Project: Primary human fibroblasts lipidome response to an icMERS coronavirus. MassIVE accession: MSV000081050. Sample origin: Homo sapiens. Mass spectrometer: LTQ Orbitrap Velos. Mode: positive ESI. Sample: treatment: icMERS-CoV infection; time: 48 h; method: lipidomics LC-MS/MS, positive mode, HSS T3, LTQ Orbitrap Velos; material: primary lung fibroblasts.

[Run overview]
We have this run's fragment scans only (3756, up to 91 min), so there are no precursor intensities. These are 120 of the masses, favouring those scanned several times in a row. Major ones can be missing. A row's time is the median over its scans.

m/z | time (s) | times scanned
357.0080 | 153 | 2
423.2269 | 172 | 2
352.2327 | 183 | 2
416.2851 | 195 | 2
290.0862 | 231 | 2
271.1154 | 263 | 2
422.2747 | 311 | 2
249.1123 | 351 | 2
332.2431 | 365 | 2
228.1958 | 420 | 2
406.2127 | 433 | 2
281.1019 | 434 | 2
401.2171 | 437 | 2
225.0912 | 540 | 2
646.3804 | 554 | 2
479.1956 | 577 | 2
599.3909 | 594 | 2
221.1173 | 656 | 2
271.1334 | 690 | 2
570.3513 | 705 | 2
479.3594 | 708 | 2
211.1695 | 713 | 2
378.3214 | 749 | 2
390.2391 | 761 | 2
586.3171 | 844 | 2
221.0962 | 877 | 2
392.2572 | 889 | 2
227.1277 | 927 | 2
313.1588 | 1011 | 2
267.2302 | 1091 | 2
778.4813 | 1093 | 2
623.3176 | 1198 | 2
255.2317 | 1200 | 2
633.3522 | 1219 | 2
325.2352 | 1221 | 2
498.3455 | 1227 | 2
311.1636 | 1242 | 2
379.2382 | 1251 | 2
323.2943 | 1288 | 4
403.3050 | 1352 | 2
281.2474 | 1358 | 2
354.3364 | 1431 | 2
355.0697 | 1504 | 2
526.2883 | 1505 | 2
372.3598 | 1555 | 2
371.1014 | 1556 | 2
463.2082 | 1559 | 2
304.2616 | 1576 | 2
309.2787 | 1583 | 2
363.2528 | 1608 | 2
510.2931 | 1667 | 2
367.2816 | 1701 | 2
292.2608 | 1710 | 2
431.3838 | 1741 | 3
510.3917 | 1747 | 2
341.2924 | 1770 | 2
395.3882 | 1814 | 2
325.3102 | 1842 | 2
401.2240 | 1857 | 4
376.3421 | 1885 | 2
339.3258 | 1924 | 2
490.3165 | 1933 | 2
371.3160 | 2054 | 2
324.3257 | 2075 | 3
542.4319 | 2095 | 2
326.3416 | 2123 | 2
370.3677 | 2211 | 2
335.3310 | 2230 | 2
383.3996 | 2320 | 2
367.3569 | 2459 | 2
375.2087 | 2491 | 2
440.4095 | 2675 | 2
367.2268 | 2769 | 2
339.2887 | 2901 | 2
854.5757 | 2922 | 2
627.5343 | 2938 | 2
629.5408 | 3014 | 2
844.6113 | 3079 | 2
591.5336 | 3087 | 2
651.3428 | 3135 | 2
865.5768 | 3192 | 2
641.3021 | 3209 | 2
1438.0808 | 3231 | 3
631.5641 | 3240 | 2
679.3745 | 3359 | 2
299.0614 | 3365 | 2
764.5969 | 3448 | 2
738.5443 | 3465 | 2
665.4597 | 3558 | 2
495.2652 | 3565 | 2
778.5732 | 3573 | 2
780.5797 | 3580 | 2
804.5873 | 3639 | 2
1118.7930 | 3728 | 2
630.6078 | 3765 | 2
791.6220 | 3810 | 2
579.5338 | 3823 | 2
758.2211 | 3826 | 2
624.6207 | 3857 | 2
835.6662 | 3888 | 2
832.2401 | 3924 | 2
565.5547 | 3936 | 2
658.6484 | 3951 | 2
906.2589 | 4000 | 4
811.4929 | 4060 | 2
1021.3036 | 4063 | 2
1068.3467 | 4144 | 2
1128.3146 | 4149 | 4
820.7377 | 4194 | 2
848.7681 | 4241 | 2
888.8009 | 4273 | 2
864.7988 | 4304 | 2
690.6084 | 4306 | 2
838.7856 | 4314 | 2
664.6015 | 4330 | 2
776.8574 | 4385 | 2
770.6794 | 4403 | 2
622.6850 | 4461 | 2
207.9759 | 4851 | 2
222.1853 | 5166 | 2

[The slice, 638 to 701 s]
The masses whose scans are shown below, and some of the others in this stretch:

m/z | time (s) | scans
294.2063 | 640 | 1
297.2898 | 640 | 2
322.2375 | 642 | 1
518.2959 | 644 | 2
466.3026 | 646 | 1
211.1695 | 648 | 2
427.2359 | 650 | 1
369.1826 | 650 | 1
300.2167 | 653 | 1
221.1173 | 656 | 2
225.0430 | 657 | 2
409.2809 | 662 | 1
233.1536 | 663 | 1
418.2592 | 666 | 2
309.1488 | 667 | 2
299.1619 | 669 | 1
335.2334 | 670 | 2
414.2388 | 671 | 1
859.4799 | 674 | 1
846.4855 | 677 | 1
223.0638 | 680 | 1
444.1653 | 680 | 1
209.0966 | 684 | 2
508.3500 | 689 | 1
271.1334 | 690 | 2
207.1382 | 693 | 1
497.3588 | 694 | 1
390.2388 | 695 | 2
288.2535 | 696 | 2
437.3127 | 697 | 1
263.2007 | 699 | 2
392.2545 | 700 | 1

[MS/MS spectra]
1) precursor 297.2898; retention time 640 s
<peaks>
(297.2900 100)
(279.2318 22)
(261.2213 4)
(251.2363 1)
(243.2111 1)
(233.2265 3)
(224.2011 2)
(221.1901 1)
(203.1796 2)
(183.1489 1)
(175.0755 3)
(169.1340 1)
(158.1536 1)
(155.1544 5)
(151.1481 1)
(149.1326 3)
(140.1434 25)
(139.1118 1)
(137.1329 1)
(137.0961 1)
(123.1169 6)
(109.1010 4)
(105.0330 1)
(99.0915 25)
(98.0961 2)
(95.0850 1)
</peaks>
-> Ion C18H37N2O+, likely [M+H]+ of C18H36N2O; structure open. Confidence 0.83.
Peak formulas, by exact mass: 98.0961 C6H12N+; 99.0915 C5H11N2+; 109.1010 C8H13+; 123.1169 C9H15+; 139.1118 C9H15O+; 140.1434 C9H18N+; 149.1326 C11H17+; 155.1544 C9H19N2+; 183.1489 C10H19N2O+; 224.2011 C14H26NO+; 233.2265 C17H29+; 297.2900 C18H37N2O+ precursor
Candidates for C18H36N2O [M+H]+, with the chance of each: 16% N-(2,2,6,6-tetramethylpiperidin-4-yl)nonanamide, CCCCCCCCC(=O)NC1CC(C)(C)NC(C)(C)C1; 14% CC1(C)CC(OC2CC(C)(C)NC(C)(C)C2)CC(C)(C)N1; 10% CC1(C)CCCC(C)(C)N1N1C(C)(C)CC(O)CC1(C)C; 60% none of these

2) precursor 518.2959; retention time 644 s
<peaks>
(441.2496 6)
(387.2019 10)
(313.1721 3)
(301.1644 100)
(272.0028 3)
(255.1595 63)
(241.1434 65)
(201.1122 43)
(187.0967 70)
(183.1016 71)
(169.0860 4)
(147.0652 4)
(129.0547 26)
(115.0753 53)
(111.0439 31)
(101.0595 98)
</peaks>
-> Ion C25H44NO10+, likely [M+NH4]+ of C25H40O10; structure open. Confidence 0.73.
Peak formulas, by exact mass: 101.0595 C5H9O2+; 111.0439 C6H7O2+; 115.0753 C6H11O2+; 129.0547 C6H9O3+; 183.1016 C10H15O3+; 187.0967 C9H15O4+; 201.1122 C10H17O4+; 241.1434 C13H21O4+; 255.1595 C14H23O4+; 301.1644 C15H25O6+; 387.2019 C19H31O8+; 441.2496 C23H37O8+

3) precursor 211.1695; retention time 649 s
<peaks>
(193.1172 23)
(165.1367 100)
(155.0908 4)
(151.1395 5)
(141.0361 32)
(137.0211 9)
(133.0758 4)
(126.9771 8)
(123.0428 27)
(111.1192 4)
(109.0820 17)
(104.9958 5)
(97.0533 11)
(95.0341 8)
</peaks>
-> Composition C13H23O2+; not identified further. This scan alone may not settle the call. Much of the strong signal is not assigned to this ion.

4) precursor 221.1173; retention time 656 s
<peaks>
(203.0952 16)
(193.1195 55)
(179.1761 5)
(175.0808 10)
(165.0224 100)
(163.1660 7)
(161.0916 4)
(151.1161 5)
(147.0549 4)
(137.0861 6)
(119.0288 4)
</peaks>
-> Composition C13H17O3+; not identified further. This scan alone may not settle the call. Much of the strong signal is not assigned to this ion.

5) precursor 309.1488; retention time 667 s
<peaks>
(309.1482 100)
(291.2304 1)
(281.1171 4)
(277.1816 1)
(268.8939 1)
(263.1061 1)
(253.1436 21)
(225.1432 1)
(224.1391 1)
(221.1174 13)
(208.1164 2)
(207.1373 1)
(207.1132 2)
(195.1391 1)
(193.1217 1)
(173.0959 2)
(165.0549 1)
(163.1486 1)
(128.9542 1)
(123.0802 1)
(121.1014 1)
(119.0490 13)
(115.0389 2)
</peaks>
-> Tentative composition C20H21O3+. Another ion of the same compound would help confirm this. Confidence 0.58.
Peak formulas, by exact mass: 115.0389 C5H7O3+; 119.0490 C8H7O+; 173.0959 C12H13O+; 193.1217 C12H17O2+; 221.1174 C13H17O3+; 281.1171 C18H17O3+; 309.1482 C20H21O3+ precursor

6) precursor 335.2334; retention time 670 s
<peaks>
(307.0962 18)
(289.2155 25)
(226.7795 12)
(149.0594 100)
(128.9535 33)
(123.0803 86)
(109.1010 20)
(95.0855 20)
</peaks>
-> Fragments with one fitting formula: 123.0803 C8H11O+, 109.1010 C8H13+, 95.0855 C7H11+. No confident formula. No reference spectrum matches.

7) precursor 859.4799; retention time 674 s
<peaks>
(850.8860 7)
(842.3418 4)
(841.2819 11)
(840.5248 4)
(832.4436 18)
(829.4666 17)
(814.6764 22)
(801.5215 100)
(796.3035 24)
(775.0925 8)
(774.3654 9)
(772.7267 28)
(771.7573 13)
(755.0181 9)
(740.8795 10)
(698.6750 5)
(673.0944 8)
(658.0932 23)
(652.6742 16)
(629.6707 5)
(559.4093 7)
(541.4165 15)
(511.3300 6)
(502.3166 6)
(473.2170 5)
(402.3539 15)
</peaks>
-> Tentative composition C42H71N2O16+. Another ion of the same compound would help confirm this. Much of the strong signal is not assigned to this ion.

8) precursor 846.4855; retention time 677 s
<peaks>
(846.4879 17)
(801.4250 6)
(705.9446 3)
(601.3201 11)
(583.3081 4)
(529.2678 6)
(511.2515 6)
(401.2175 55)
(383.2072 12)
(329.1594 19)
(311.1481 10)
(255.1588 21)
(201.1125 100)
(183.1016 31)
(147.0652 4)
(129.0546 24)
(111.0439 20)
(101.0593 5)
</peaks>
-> Tentative composition C42H72NO16+. Confidence 0.75.
Peak formulas, by exact mass: 101.0593 C5H9O2+; 111.0439 C6H7O2+; 129.0546 C6H9O3+; 183.1016 C10H15O3+; 201.1125 C10H17O4+; 255.1588 C14H23O4+; 311.1481 C16H23O6+; 329.1594 C16H25O7+; 383.2072 C20H31O7+; 401.2175 C20H33O8+; 511.2515 C26H39O10+; 583.3081 C30H47O11+; 601.3201 C30H49O12+; 801.4250 C40H65O16+; 846.4879 C42H72NO16+ precursor

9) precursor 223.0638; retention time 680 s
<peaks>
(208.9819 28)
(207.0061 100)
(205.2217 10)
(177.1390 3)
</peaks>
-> Likely siloxane background ion. This scan alone may not settle the call. Confidence 0.93.

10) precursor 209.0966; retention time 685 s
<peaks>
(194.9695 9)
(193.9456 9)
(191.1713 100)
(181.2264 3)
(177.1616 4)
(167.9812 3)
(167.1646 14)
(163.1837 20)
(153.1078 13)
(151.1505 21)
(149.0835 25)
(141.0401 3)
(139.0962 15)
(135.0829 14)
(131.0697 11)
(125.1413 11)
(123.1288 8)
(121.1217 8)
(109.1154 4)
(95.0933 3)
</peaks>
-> Composition C15H13O+; not identified further. This scan alone may not settle the call. Much of the strong signal is not assigned to this ion.

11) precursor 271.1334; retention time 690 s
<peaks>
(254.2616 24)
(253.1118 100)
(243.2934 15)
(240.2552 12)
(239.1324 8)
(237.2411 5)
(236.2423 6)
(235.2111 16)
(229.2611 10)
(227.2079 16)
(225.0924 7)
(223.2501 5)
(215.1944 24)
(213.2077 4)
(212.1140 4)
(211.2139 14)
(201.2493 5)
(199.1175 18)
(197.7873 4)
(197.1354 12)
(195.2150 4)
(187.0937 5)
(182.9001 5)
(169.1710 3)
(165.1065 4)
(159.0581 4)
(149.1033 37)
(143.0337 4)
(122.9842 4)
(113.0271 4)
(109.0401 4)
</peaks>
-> Composition C17H19O3+; not identified further. This scan alone may not settle the call. Much of the strong signal is not assigned to this ion.

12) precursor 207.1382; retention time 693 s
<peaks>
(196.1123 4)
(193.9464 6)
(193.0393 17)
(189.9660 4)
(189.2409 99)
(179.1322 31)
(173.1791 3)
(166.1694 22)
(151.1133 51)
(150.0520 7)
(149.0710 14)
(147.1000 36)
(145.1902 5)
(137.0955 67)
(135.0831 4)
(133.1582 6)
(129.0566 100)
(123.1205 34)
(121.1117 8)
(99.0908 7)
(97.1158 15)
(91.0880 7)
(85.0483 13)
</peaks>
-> Composition C13H19O2+; not identified further. This scan alone may not settle the call. Much of the strong signal is not assigned to this ion.

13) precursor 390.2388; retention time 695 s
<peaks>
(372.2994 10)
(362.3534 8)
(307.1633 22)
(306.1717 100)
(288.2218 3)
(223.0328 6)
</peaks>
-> Ion C21H32N3O4+, likely [M+H]+ of C21H31N3O4; structure open. This scan alone may not settle the call. Confidence 0.71.
Peak formulas, by exact mass: 306.1717 C20H22N2O+•

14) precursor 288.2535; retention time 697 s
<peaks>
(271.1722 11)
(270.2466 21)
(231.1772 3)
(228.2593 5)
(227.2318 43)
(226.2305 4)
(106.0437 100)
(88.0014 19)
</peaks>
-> Tentative composition C16H34NO3+. Much of the strong signal is not assigned to this ion.

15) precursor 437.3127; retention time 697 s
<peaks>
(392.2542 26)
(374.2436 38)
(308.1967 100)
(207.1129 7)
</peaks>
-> Mass differences fit C2H7N to 392.2542. Ranked ion formulas (unconfirmed): C23H41N4O4+ 0.27. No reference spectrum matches.

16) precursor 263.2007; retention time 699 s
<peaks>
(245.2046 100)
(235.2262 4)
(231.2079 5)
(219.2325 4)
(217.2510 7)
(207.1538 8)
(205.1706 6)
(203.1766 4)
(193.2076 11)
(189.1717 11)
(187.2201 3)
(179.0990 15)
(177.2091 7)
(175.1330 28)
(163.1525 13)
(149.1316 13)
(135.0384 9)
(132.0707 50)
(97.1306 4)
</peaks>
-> Tentative composition C17H27O2+. This scan alone may not settle the call. Much of the strong signal is not assigned to this ion.

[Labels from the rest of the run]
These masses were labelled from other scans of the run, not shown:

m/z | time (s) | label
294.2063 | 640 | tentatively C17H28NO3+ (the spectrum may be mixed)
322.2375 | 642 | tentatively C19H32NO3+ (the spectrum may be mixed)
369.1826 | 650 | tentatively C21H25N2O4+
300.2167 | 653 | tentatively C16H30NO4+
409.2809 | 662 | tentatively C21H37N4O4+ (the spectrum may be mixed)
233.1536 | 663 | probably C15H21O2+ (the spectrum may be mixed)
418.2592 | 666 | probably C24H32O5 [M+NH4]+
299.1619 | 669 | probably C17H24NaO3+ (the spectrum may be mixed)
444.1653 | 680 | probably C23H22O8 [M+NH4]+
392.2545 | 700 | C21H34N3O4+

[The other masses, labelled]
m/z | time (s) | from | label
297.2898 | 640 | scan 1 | probably C18H36N2O [M+H]+
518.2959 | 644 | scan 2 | probably C25H40O10 [M+NH4]+
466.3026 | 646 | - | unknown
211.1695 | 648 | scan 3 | probably C13H23O2+ (the spectrum may be mixed)
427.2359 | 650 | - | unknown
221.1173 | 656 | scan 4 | probably C13H17O3+ (the spectrum may be mixed)
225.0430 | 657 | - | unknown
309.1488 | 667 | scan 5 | tentatively C20H21O3+
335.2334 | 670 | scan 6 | unknown
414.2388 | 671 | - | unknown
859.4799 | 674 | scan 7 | tentatively C42H71N2O16+ (the spectrum may be mixed)
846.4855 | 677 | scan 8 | tentatively C42H72NO16+
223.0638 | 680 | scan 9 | probably a siloxane background ion
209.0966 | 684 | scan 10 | probably C15H13O+ (the spectrum may be mixed)
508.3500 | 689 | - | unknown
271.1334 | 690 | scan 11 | probably C17H19O3+ (the spectrum may be mixed)
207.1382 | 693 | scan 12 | probably C13H19O2+ (the spectrum may be mixed)
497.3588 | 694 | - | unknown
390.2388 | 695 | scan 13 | probably C21H31N3O4 [M+H]+
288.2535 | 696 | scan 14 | tentatively C16H34NO3+ (the spectrum may be mixed)
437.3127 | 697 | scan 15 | unknown
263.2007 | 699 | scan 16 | tentatively C17H27O2+ (the spectrum may be mixed)